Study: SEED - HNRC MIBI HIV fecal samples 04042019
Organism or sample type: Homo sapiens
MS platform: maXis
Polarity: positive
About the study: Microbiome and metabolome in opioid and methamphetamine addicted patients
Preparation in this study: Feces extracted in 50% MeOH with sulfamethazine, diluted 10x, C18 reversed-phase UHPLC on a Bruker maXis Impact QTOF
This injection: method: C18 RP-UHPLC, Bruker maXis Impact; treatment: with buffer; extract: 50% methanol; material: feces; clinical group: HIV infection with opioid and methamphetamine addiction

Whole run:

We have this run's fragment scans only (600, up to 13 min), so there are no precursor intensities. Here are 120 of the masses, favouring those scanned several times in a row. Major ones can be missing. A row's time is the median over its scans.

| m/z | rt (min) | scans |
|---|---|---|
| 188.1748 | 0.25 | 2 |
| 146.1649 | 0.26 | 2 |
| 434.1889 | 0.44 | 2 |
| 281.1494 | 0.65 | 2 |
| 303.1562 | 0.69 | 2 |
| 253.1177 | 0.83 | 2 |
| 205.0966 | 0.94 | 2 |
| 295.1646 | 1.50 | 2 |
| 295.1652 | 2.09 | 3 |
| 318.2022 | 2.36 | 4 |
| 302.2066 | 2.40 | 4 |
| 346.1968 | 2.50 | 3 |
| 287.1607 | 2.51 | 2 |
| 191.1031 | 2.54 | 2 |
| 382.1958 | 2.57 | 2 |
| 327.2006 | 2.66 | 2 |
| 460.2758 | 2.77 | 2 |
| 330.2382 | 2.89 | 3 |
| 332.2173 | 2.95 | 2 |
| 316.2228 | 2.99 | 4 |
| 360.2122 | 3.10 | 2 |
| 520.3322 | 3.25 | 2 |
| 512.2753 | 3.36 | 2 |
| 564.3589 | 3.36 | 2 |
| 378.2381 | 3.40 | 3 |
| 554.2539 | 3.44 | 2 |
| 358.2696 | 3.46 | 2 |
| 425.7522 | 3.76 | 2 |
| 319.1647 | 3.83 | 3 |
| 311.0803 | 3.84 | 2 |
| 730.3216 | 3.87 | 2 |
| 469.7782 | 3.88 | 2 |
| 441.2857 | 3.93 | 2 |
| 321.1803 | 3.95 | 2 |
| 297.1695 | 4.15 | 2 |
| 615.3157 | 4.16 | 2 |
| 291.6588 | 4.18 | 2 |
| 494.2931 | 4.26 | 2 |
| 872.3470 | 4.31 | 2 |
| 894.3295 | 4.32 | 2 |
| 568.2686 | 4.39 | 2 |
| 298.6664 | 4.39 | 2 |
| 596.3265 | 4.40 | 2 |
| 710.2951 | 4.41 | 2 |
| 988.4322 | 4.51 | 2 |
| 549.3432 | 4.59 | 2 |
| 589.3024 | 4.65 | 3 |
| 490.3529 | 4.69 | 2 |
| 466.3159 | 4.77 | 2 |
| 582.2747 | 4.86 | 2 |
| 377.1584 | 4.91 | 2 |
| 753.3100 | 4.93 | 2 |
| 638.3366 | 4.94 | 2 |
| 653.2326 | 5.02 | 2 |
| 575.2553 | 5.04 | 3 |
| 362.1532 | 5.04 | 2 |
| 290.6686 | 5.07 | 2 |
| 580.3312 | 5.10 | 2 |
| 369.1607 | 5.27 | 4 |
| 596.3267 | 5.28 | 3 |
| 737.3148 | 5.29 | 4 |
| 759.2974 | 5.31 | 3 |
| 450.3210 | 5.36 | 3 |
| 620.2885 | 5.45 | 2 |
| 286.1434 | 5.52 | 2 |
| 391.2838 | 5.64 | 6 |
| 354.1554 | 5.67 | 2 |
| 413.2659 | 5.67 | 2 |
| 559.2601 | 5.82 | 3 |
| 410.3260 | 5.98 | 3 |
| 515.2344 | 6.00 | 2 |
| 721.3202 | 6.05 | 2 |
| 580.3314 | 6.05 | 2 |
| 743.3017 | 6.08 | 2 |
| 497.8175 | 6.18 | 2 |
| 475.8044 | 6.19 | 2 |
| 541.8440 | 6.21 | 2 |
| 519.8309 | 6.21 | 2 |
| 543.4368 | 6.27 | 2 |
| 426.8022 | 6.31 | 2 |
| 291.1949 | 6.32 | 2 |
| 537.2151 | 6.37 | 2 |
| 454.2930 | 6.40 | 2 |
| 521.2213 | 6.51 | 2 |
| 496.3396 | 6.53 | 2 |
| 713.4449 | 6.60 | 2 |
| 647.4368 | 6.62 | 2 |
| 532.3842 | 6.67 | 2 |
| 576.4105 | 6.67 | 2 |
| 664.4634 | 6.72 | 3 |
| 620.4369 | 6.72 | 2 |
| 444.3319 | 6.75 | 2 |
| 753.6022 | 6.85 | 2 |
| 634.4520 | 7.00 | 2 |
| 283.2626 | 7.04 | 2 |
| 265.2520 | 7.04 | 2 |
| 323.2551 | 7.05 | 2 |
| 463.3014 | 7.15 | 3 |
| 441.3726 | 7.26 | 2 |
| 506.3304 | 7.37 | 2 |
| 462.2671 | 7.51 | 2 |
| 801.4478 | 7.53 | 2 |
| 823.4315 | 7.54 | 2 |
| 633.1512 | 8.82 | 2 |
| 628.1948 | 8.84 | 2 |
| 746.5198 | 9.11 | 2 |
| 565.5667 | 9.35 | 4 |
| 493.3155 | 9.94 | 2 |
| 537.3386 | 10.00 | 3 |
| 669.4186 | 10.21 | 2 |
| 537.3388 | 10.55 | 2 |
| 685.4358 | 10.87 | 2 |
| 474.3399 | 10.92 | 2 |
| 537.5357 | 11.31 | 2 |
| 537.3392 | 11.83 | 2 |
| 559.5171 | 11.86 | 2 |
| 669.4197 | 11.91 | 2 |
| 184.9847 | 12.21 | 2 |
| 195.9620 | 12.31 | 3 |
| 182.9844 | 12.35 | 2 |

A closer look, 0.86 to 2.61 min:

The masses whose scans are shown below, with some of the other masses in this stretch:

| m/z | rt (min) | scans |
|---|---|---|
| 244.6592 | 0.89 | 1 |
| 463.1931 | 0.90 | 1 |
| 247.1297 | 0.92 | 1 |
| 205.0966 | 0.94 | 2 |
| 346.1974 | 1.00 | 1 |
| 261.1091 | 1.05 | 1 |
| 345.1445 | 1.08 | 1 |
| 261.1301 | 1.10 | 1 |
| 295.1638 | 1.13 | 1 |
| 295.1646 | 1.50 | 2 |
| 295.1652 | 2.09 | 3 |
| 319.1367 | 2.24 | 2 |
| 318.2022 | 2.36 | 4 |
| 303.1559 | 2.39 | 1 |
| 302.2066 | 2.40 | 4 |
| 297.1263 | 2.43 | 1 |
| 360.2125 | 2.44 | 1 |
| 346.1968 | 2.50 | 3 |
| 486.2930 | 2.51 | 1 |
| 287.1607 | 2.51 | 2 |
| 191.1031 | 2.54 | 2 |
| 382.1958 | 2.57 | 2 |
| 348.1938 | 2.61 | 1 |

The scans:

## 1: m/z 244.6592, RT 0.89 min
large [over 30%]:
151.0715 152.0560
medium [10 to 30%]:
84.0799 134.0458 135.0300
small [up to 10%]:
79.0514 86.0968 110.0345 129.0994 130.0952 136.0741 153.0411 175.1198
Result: Unassigned.

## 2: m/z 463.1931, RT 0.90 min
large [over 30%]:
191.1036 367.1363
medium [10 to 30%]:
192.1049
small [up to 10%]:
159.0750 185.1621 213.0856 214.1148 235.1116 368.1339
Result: Tentatively O=C(O)C1OC(Nc2nc(NC3CC3)c3ncn(C4C=CC(CO)C4)c3n2)C(O)C(O)C1O or a related isomer (C20H26N6O7, [M+H]+). Estimated probability 0.51.
Structure candidates for C20H26N6O7 [M+H]+, most likely first:
  O=C(O)C1OC(Nc2nc(NC3CC3)c3ncn(C4C=CC(CO)C4)c3n2)C(O)C(O)C1O 41%
  abacavir 5'-glucuronide, Nc1nc(NC2CC2)c2ncn(C3C=CC(COC4OC(C(=O)O)C(O)C(O)C4O)C3)c2n1 24%
  none of these 35%
Annotated peaks:
  368.1339 C18H18N5O4+
  213.0856 C9H13N2O4+
  191.1036 C8H11N6+
  159.0750 C6H11N2O3+

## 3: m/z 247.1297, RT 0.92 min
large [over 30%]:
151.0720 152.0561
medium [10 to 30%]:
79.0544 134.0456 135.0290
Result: Tentatively Nc1nc(N)c2ncn(C3C=CC(CO)C3)c2n1 (C11H14N6O, [M+H]+). Estimated probability 0.61.
Structure candidates for C11H14N6O [M+H]+, most likely first:
  Nc1nc(N)c2ncn(C3C=CC(CO)C3)c2n1 61%
  C=C1C(CO)C1Cn1cnc2c(N)nc(N)nc21 5%
  cyclopent-2-en-1-yl-(2,6-diaminopurin-9-yl)methanol, Nc1nc(N)c2ncn(C(O)C3C=CCC3)c2n1 3%
  none of these 31%
Annotated peaks:
  152.0561 C5H6N5O+ (loss of C6H9N)
  135.0290 C5H3N4O+
  134.0456 C5H4N5+
  79.0544 C6H7+

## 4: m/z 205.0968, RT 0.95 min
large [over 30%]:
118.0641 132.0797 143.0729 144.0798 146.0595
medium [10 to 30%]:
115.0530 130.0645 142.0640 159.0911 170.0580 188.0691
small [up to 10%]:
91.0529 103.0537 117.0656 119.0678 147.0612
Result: Neutral formula C11H12N2O2 ([M+H]+); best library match Tryptophan, SMILES NC(Cc1c[nH]c2ccccc12)C(=O)O. Stereochemistry is not determined. Class: Indoles and derivatives.
Annotated peaks:
  188.0691 C11H10NO2+ (loss of NH3)
  159.0911 C10H11N2+ tryptophan immonium
  146.0595 C9H8NO+ (loss of C2H5NO)
  144.0798 C10H10N+ (loss of CH3NO2)
  143.0729 C10H9N+•
  142.0640 C10H8N+ (loss of CH5NO2)
  132.0797 C9H10N+ (*Cc1c[nH]c2ccccc12)
  130.0645 C9H8N+ indolylmethyl (quinolinium)
  118.0641 C8H8N+ (*c1c[nH]c2ccccc12)
  117.0656 C4H9N2O2+ (loss of C7H4)
  115.0530 C9H7+ (loss of C2H6N2O2)
  91.0529 C7H7+

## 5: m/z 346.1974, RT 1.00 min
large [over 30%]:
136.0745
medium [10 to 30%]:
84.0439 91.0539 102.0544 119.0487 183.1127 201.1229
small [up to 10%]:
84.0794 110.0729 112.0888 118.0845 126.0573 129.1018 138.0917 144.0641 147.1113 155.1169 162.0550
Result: Tentatively Glu-Val-Val, CC(C)C(NC(=O)C(NC(=O)C(N)CCC(=O)O)C(C)C)C(=O)O or a related isomer (C15H27N3O6, [M+H]+). Estimated probability 0.50.
Structure candidates for C15H27N3O6 [M+H]+, most likely first:
  Glu-Val-Val, CC(C)C(NC(=O)C(NC(=O)C(N)CCC(=O)O)C(C)C)C(=O)O 41%
  Val-Glu-Val, CC(C)C(N)C(=O)NC(CCC(=O)O)C(=O)NC(C(=O)O)C(C)C 5%
  none of these 54%
Annotated peaks:
  201.1229 C9H17N2O3+
  183.1127 C9H15N2O2+
  162.0550 C9H8NO2+
  155.1169 C8H15N2O+
  147.1113 C6H15N2O2+
  144.0641 C6H10NO3+
  138.0917 C8H12NO+
  136.0745 C8H10NO+
  129.1018 C6H13N2O+
  119.0487 C8H7O+
  102.0544 C4H8NO2+
  91.0539 C7H7+
  84.0439 C4H6NO+

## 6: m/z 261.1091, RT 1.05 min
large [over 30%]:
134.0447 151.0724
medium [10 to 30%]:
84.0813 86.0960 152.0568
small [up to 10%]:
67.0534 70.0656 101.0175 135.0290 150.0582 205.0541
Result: Ion C11H13N6O2+, likely [M+H]+ of C11H12N6O2; structure open. Estimated probability 0.76.
Structure candidates for C11H12N6O2 [M+H]+, most likely first:
  Nc1nc(N)c2ncn(C3C=CC(C(=O)O)C3)c2n1 (in silico) 19%
  none of these 81%
Annotated peaks:
  152.0568 C5H6N5O+
  135.0290 C5H3N4O+
  134.0447 C5H4N5+
  84.0813 C5H10N+
  70.0656 C4H8N+
  67.0534 C5H7+

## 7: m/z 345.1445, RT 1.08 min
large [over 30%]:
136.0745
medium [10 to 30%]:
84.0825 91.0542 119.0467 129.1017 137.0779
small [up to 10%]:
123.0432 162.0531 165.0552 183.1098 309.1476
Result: Tentatively Tyr-Tyr, NC(Cc1ccc(O)cc1)C(=O)NC(Cc1ccc(O)cc1)C(=O)O or a related isomer (C18H20N2O5, [M+H]+). Estimated probability 0.66.
Annotated peaks:
  136.0745 C8H10NO+
  129.1017 C6H13N2O+
  123.0432 C7H7O2+
  91.0542 C7H7+

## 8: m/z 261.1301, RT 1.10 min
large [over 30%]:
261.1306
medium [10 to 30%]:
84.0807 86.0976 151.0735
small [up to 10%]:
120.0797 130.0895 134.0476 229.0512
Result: Not annotated.

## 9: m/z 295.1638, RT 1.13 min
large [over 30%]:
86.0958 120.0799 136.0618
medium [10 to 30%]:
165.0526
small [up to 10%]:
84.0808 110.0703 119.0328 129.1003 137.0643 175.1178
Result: Tentatively H-Tyr-Leu-OH, CC(C)CC(NC(=O)C(N)Cc1ccc(O)cc1)C(=O)O or a related isomer (C15H22N2O4, [M+H]+). A better scan would help confirm this. Estimated probability 0.52.
Structure candidates for C15H22N2O4 [M+H]+, most likely first:
  H-Tyr-Leu-OH, CC(C)CC(NC(=O)C(N)Cc1ccc(O)cc1)C(=O)O 22%
  H-Tyr-Ile-OH, CCC(C)C(NC(=O)C(N)Cc1ccc(O)cc1)C(=O)O 5%
  none of these 73%
Annotated peaks:
  136.0618 C7H8N2O+•
  119.0328 C4H7O4+
  86.0958 C5H12N+
  84.0808 C5H10N+

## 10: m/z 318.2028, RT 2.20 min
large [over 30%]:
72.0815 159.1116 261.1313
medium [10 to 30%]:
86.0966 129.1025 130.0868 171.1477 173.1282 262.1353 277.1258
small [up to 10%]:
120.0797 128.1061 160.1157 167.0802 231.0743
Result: Ion C14H28N3O5+, likely [M+H]+ of C14H27N3O5; structure open. A better scan would help confirm this. Estimated probability 0.90.
Structure candidates for C14H27N3O5 [M+H]+, most likely first:
  Ser-Val-Leu, CC(C)CC(NC(=O)C(NC(=O)C(N)CO)C(C)C)C(=O)O 13%
  Ser-Val-Ile, CCC(C)C(NC(=O)C(NC(=O)C(N)CO)C(C)C)C(=O)O 6%
  none of these 81%
Annotated peaks:
  173.1282 C8H17N2O2+
  171.1477 C9H19N2O+
  167.0802 C8H11N2O2+
  159.1116 C7H15N2O2+
  129.1025 C6H13N2O+
  128.1061 C7H14NO+
  86.0966 C5H12N+
  72.0815 C4H10N+

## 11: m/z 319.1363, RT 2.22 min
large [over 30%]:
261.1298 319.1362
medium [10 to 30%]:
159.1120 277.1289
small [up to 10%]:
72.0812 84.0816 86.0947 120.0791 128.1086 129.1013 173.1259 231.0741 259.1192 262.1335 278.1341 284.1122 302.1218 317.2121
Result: By mass alone: 159.1120 C7H15N2O2+, 72.0812 C4H10N+.

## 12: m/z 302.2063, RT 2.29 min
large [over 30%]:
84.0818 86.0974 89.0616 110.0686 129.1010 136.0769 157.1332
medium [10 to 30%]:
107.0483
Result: Ion formula probably C14H28N3O4+. The call may need more than this one scan.

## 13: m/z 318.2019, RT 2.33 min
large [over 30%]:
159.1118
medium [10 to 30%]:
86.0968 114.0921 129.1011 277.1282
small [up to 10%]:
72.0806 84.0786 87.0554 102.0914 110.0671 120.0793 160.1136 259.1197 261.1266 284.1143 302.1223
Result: Ion C14H28N3O5+, likely [M+H]+ of C14H27N3O5; structure open. Estimated probability 0.94. Class: Carboxylic acids and derivatives.
Structure candidates for C14H27N3O5 [M+H]+, most likely first:
  Ser-Val-Leu, CC(C)CC(NC(=O)C(NC(=O)C(N)CO)C(C)C)C(=O)O 8%
  Ser-Val-Ile, CCC(C)C(NC(=O)C(NC(=O)C(N)CO)C(C)C)C(=O)O 5%
  Ser-Leu-Val, CC(C)CC(NC(=O)C(N)CO)C(=O)NC(C(=O)O)C(C)C 3%
  none of these 84%
Annotated peaks:
  159.1118 C7H15N2O2+
  129.1011 C6H13N2O+
  102.0914 C5H12NO+
  87.0554 C3H7N2O+
  86.0968 C5H12N+
  72.0806 C4H10N+

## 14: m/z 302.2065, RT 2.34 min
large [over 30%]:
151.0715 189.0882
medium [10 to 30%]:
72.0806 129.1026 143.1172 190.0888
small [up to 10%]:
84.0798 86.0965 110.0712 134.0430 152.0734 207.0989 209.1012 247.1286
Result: Ion formula probably C14H28N3O4+. The call may need more than this one scan.

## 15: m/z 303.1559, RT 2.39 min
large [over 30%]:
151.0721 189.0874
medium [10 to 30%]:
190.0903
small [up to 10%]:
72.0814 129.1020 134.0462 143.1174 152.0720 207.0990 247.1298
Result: Ion C14H19N6O2+, likely [M+H]+ of C14H18N6O2; structure open. Estimated probability 0.79. Class: Nucleoside and nucleotide analogues.
Annotated peaks:
  247.1298 C11H15N6O+ (loss of C3H4O)
  189.0874 C8H9N6+
  143.1174 C7H15N2O+
  134.0462 C5H4N5+
  129.1020 C6H13N2O+
  72.0814 C4H10N+

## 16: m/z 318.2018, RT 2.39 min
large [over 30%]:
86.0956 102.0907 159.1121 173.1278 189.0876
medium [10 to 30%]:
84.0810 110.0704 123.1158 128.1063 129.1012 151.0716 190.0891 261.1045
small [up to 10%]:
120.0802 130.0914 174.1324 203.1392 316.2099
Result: Ion C14H28N3O5+, likely [M+H]+ of C14H27N3O5; structure open. A better scan would help confirm this. Estimated probability 0.92.
Structure candidates for C14H27N3O5 [M+H]+, most likely first:
  Ser-Val-Leu, CC(C)CC(NC(=O)C(NC(=O)C(N)CO)C(C)C)C(=O)O 7%
  Ser-Val-Ile, CCC(C)C(NC(=O)C(NC(=O)C(N)CO)C(C)C)C(=O)O 5%
  Ser-Leu-Val, CC(C)CC(NC(=O)C(N)CO)C(=O)NC(C(=O)O)C(C)C 3%
  none of these 85%
Annotated peaks:
  203.1392 C9H19N2O3+
  173.1278 C8H17N2O2+
  159.1121 C7H15N2O2+
  151.0716 C4H11N2O4+
  129.1012 C6H13N2O+
  128.1063 C7H14NO+
  123.1158 C9H15+
  110.0704 C5H8N3+
  102.0907 C5H12NO+
  86.0956 C5H12N+
  84.0810 C5H10N+

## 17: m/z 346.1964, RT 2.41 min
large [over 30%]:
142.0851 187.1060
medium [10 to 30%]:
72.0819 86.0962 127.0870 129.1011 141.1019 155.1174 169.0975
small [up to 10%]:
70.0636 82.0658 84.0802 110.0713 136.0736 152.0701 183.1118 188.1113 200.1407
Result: Ion C15H28N3O6+, likely [M+H]+ of C15H27N3O6; structure open. Estimated probability 0.97. Class: Polypeptides.
Annotated peaks:
  183.1118 C9H15N2O2+
  169.0975 C8H13N2O2+
  155.1174 C8H15N2O+
  152.0701 C8H10NO2+
  142.0851 C7H12NO2+
  141.1019 C7H13N2O+
  129.1011 C6H13N2O+
  127.0870 C6H11N2O+
  110.0713 C5H8N3+
  86.0962 C5H12N+
  84.0802 C5H10N+
  82.0658 C5H8N+

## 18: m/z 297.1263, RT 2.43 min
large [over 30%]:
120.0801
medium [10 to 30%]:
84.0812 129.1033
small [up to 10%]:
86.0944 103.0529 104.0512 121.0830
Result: [M+H]+ of C14H20N2O3S; probably H-Phe-Met-OH, CSCCC(NC(=O)C(N)Cc1ccccc1)C(=O)O or a near isomer. Estimated probability 0.88. Class: Carboxylic acids and derivatives. A better scan would help confirm this.
Annotated peaks:
  103.0529 C8H7+
  84.0812 C5H10N+

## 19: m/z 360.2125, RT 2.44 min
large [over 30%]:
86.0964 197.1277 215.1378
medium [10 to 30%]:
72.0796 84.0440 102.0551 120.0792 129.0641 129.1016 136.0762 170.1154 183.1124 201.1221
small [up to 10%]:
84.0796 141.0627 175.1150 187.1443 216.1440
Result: Tentatively Glu-Val-Leu, CC(C)CC(NC(=O)C(NC(=O)C(N)CCC(=O)O)C(C)C)C(=O)O or a related isomer (C16H29N3O6, [M+H]+). Estimated probability 0.51.
Structure candidates for C16H29N3O6 [M+H]+, most likely first:
  Glu-Val-Leu, CC(C)CC(NC(=O)C(NC(=O)C(N)CCC(=O)O)C(C)C)C(=O)O 11%
  Glu-Leu-Val, CC(C)CC(NC(=O)C(N)CCC(=O)O)C(=O)NC(C(=O)O)C(C)C 9%
  Glu-Val-Ile, CCC(C)C(NC(=O)C(NC(=O)C(N)CCC(=O)O)C(C)C)C(=O)O 4%
  Glu-Ile-Val, CCC(C)C(NC(=O)C(N)CCC(=O)O)C(=O)NC(C(=O)O)C(C)C 4%
  none of these 72%
Annotated peaks:
  215.1378 C10H19N2O3+
  201.1221 C9H17N2O3+
  197.1277 C10H17N2O2+
  187.1443 C9H19N2O2+
  183.1124 C9H15N2O2+
  129.1016 C6H13N2O+
  102.0551 C4H8NO2+
  86.0964 C5H12N+
  84.0796 C5H10N+
  84.0440 C4H6NO+
  72.0796 C4H10N+

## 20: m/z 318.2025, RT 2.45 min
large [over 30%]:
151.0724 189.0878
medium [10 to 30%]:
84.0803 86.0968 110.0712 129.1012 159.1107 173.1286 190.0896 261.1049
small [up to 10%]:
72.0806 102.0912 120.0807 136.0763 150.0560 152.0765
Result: Ion C14H28N3O5+, likely [M+H]+ of C14H27N3O5; structure open. A better scan would help confirm this. Estimated probability 0.90.
Structure candidates for C14H27N3O5 [M+H]+, most likely first:
  Ser-Val-Leu, CC(C)CC(NC(=O)C(NC(=O)C(N)CO)C(C)C)C(=O)O 7%
  Ser-Val-Ile, CCC(C)C(NC(=O)C(NC(=O)C(N)CO)C(C)C)C(=O)O 5%
  Ser-Leu-Val, CC(C)CC(NC(=O)C(N)CO)C(=O)NC(C(=O)O)C(C)C 3%
  none of these 85%
Annotated peaks:
  173.1286 C8H17N2O2+
  151.0724 C7H9N3O+•
  129.1012 C6H13N2O+
  110.0712 C5H8N3+
  102.0912 C5H12NO+
  86.0968 C5H12N+
  84.0803 C5H10N+
  72.0806 C4H10N+

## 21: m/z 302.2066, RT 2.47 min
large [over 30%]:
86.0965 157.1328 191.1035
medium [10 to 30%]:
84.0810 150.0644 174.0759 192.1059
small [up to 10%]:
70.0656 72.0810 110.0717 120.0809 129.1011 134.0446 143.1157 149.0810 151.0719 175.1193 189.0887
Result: Ion formula probably C14H28N3O4+. The call may need more than this one scan.

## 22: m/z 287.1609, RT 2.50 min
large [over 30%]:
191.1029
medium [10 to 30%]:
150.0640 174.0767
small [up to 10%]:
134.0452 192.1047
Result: Putatively abacavir (C14H18N6O, [M+H]+): Nc1nc(NC2CC2)c2ncn(C3C=CC(CO)C3)c2n1.
Annotated peaks:
  191.1029 C8H11N6+ (*n1cnc2c(NC3CC3)nc(N)nc21)
  174.0767 C8H8N5+
  134.0452 C5H4N5+

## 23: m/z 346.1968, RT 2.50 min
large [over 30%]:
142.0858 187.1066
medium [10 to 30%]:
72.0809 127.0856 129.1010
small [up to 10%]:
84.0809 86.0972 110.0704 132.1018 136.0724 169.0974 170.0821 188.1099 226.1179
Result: Tentatively Asp-Val-Leu, CC(C)CC(NC(=O)C(NC(=O)C(N)CC(=O)O)C(C)C)C(=O)O or a related isomer (C15H27N3O6, [M+H]+). Estimated probability 0.50. Class: Polypeptides.
Structure candidates for C15H27N3O6 [M+H]+, most likely first:
  Asp-Val-Leu, CC(C)CC(NC(=O)C(NC(=O)C(N)CC(=O)O)C(C)C)C(=O)O 17%
  Asp-Val-Ile, CCC(C)C(NC(=O)C(NC(=O)C(N)CC(=O)O)C(C)C)C(=O)O 8%
  none of these 75%
Annotated peaks:
  226.1179 C10H16N3O3+
  187.1066 C8H15N2O3+
  169.0974 C8H13N2O2+
  142.0858 C7H12NO2+
  132.1018 C6H14NO2+
  129.1010 C6H13N2O+
  127.0856 C6H11N2O+
  110.0704 C5H8N3+
  84.0809 C5H10N+
  72.0809 C4H10N+

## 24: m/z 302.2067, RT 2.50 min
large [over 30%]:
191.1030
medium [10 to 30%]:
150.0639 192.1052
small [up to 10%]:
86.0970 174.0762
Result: Ion formula probably C14H28N3O4+. The call may need more than this one scan.

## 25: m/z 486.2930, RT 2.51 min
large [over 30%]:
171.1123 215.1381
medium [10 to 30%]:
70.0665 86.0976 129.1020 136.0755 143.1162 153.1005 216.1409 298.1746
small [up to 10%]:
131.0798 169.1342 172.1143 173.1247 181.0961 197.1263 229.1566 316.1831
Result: Ion C22H40N5O7+, likely [M+H]+ of C22H39N5O7; structure open. Estimated probability 0.87.
Annotated peaks:
  298.1746 C14H24N3O4+
  215.1381 C10H19N2O3+
  181.0961 C9H13N2O2+
  171.1123 C8H15N2O2+
  153.1005 C6H11N5+•
  136.0755 C8H10NO+
  129.1020 C6H13N2O+

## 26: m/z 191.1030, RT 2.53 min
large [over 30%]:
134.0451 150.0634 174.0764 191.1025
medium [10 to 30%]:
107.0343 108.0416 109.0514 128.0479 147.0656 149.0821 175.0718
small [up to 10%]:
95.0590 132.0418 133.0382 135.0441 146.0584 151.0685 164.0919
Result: Ion C8H11N6+, likely [M+H]+ of C8H10N6; structure open. Estimated probability 0.99.
Structure candidates for C8H10N6 [M+H]+, most likely first:
  6-N-cyclopropyl-7H-purine-2,6-diamine, Nc1nc(NC2CC2)c2[nH]cnc2n1 47%
  none of these 53%
Annotated peaks:
  191.1025 C8H11N6+ (precursor)
  175.0718 C7H7N6+ (loss of CH4)
  174.0764 C8H8N5+ (loss of NH3)
  164.0919 C7H10N5+ (loss of HCN)
  149.0821 C7H9N4+ (loss of CH2N2)
  147.0656 C7H7N4+ (loss of CH4N2)
  134.0451 C5H4N5+ (loss of C3H7N)
  109.0514 C4H5N4+ (loss of C4H6N2)
  107.0343 C4H3N4+ (loss of C4H8N2)

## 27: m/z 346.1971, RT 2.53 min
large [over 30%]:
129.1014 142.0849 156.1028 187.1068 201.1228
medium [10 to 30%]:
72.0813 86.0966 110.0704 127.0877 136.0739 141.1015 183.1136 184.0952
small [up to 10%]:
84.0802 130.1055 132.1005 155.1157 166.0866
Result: Ion C15H28N3O6+, likely [M+H]+ of C15H27N3O6; structure open. Estimated probability 0.71.
Structure candidates for C15H27N3O6 [M+H]+, most likely first:
  Leu-Asp-Val, CC(C)CC(N)C(=O)NC(CC(=O)O)C(=O)NC(C(=O)O)C(C)C 12%
  Val-Asp-Ile, CCC(C)C(NC(=O)C(CC(=O)O)NC(=O)C(N)C(C)C)C(=O)O 10%
  Asp-Ile-Val, CCC(C)C(NC(=O)C(N)CC(=O)O)C(=O)NC(C(=O)O)C(C)C 8%
  Ile-Asp-Val, CCC(C)C(N)C(=O)NC(CC(=O)O)C(=O)NC(C(=O)O)C(C)C 8%
  Asp-Leu-Val, CC(C)CC(NC(=O)C(N)CC(=O)O)C(=O)NC(C(=O)O)C(C)C 7%
  none of these 55%
Annotated peaks:
  201.1228 C9H17N2O3+
  187.1068 C8H15N2O3+
  184.0952 C9H14NO3+
  166.0866 C9H12NO2+
  142.0849 C7H12NO2+
  141.1015 C7H13N2O+
  132.1005 C6H14NO2+
  129.1014 C6H13N2O+
  110.0704 C5H8N3+
  86.0966 C5H12N+
  84.0802 C5H10N+
  72.0813 C4H10N+

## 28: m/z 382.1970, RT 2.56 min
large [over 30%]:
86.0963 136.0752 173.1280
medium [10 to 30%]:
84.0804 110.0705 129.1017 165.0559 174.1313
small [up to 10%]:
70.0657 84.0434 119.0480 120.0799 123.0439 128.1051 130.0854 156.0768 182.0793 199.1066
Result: Tentatively Leu-Tyr-Ser, CC(C)CC(N)C(=O)NC(Cc1ccc(O)cc1)C(=O)NC(CO)C(=O)O or a related isomer (C18H27N3O6, [M+H]+). Estimated probability 0.51.
Annotated peaks:
  199.1066 C9H15N2O3+
  173.1280 C8H17N2O2+
  165.0559 C12H7N+•
  156.0768 C6H10N3O2+
  136.0752 C8H10NO+
  130.0854 C6H12NO2+
  129.1017 C6H13N2O+
  123.0439 C7H7O2+
  119.0480 C8H7O+
  110.0705 C5H8N3+
  86.0963 C5H12N+
  84.0804 C5H10N+
  84.0434 C4H6NO+
  70.0657 C4H8N+

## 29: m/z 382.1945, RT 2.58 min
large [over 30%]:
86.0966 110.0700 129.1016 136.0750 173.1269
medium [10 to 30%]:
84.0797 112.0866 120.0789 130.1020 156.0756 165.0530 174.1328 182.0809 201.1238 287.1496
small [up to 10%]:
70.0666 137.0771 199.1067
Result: Tentatively Leu-Tyr-Ser, CC(C)CC(N)C(=O)NC(Cc1ccc(O)cc1)C(=O)NC(CO)C(=O)O or a related isomer (C18H27N3O6, [M+H]+). Estimated probability 0.51.
Annotated peaks:
  287.1496 C17H21NO3+•
  199.1067 C9H15N2O3+
  182.0809 C9H12NO3+
  173.1269 C8H17N2O2+
  165.0530 C7H7N3O2+•
  156.0756 C6H10N3O2+
  136.0750 C8H10NO+
  129.1016 C6H13N2O+
  112.0866 C5H10N3+
  110.0700 C5H8N3+
  86.0966 C5H12N+
  84.0797 C5H10N+

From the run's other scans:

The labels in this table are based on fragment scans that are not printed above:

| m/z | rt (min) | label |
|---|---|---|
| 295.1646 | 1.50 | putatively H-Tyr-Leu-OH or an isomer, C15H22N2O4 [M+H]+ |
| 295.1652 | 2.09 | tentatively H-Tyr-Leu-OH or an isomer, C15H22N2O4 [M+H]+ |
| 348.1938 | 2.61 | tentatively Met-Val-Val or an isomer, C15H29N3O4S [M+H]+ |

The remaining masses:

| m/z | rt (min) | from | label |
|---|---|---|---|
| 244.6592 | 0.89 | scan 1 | unknown |
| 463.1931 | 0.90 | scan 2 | tentatively O=C(O)C1OC(Nc2nc(NC3CC3)c3ncn(C4C=CC(CO)C4)c3n2)C(O)C(O)C1O or an isomer, C20H26N6O7 [M+H]+ |
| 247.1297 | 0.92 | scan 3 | tentatively Nc1nc(N)c2ncn(C3C=CC(CO)C3)c2n1, C11H14N6O [M+H]+ |
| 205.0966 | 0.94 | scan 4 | putatively Tryptophan, C11H12N2O2 [M+H]+ |
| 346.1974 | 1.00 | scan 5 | tentatively Glu-Val-Val or an isomer, C15H27N3O6 [M+H]+ |
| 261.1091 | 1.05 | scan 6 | probably C11H12N6O2 [M+H]+ |
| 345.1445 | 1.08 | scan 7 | tentatively Tyr-Tyr or an isomer, C18H20N2O5 [M+H]+ |
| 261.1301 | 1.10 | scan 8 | unknown |
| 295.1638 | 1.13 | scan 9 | tentatively H-Tyr-Leu-OH or an isomer, C15H22N2O4 [M+H]+ |
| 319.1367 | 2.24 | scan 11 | unknown |
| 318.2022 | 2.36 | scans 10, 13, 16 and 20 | probably C14H27N3O5 [M+H]+ |
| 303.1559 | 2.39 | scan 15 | probably C14H18N6O2 [M+H]+ |
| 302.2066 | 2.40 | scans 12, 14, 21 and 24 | tentatively C14H28N3O4+ |
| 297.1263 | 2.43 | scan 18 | likely H-Phe-Met-OH or an isomer, C14H20N2O3S [M+H]+ |
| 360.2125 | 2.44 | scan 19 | tentatively Glu-Val-Leu or an isomer, C16H29N3O6 [M+H]+ |
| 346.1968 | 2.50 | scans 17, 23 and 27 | tentatively Asp-Val-Leu or an isomer, C15H27N3O6 [M+H]+ |
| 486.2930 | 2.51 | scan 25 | probably C22H39N5O7 [M+H]+ |
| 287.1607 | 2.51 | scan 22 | putatively abacavir, C14H18N6O [M+H]+ |
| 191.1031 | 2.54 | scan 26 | probably C8H10N6 [M+H]+ |
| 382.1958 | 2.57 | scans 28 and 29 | tentatively Leu-Tyr-Ser or an isomer, C18H27N3O6 [M+H]+ |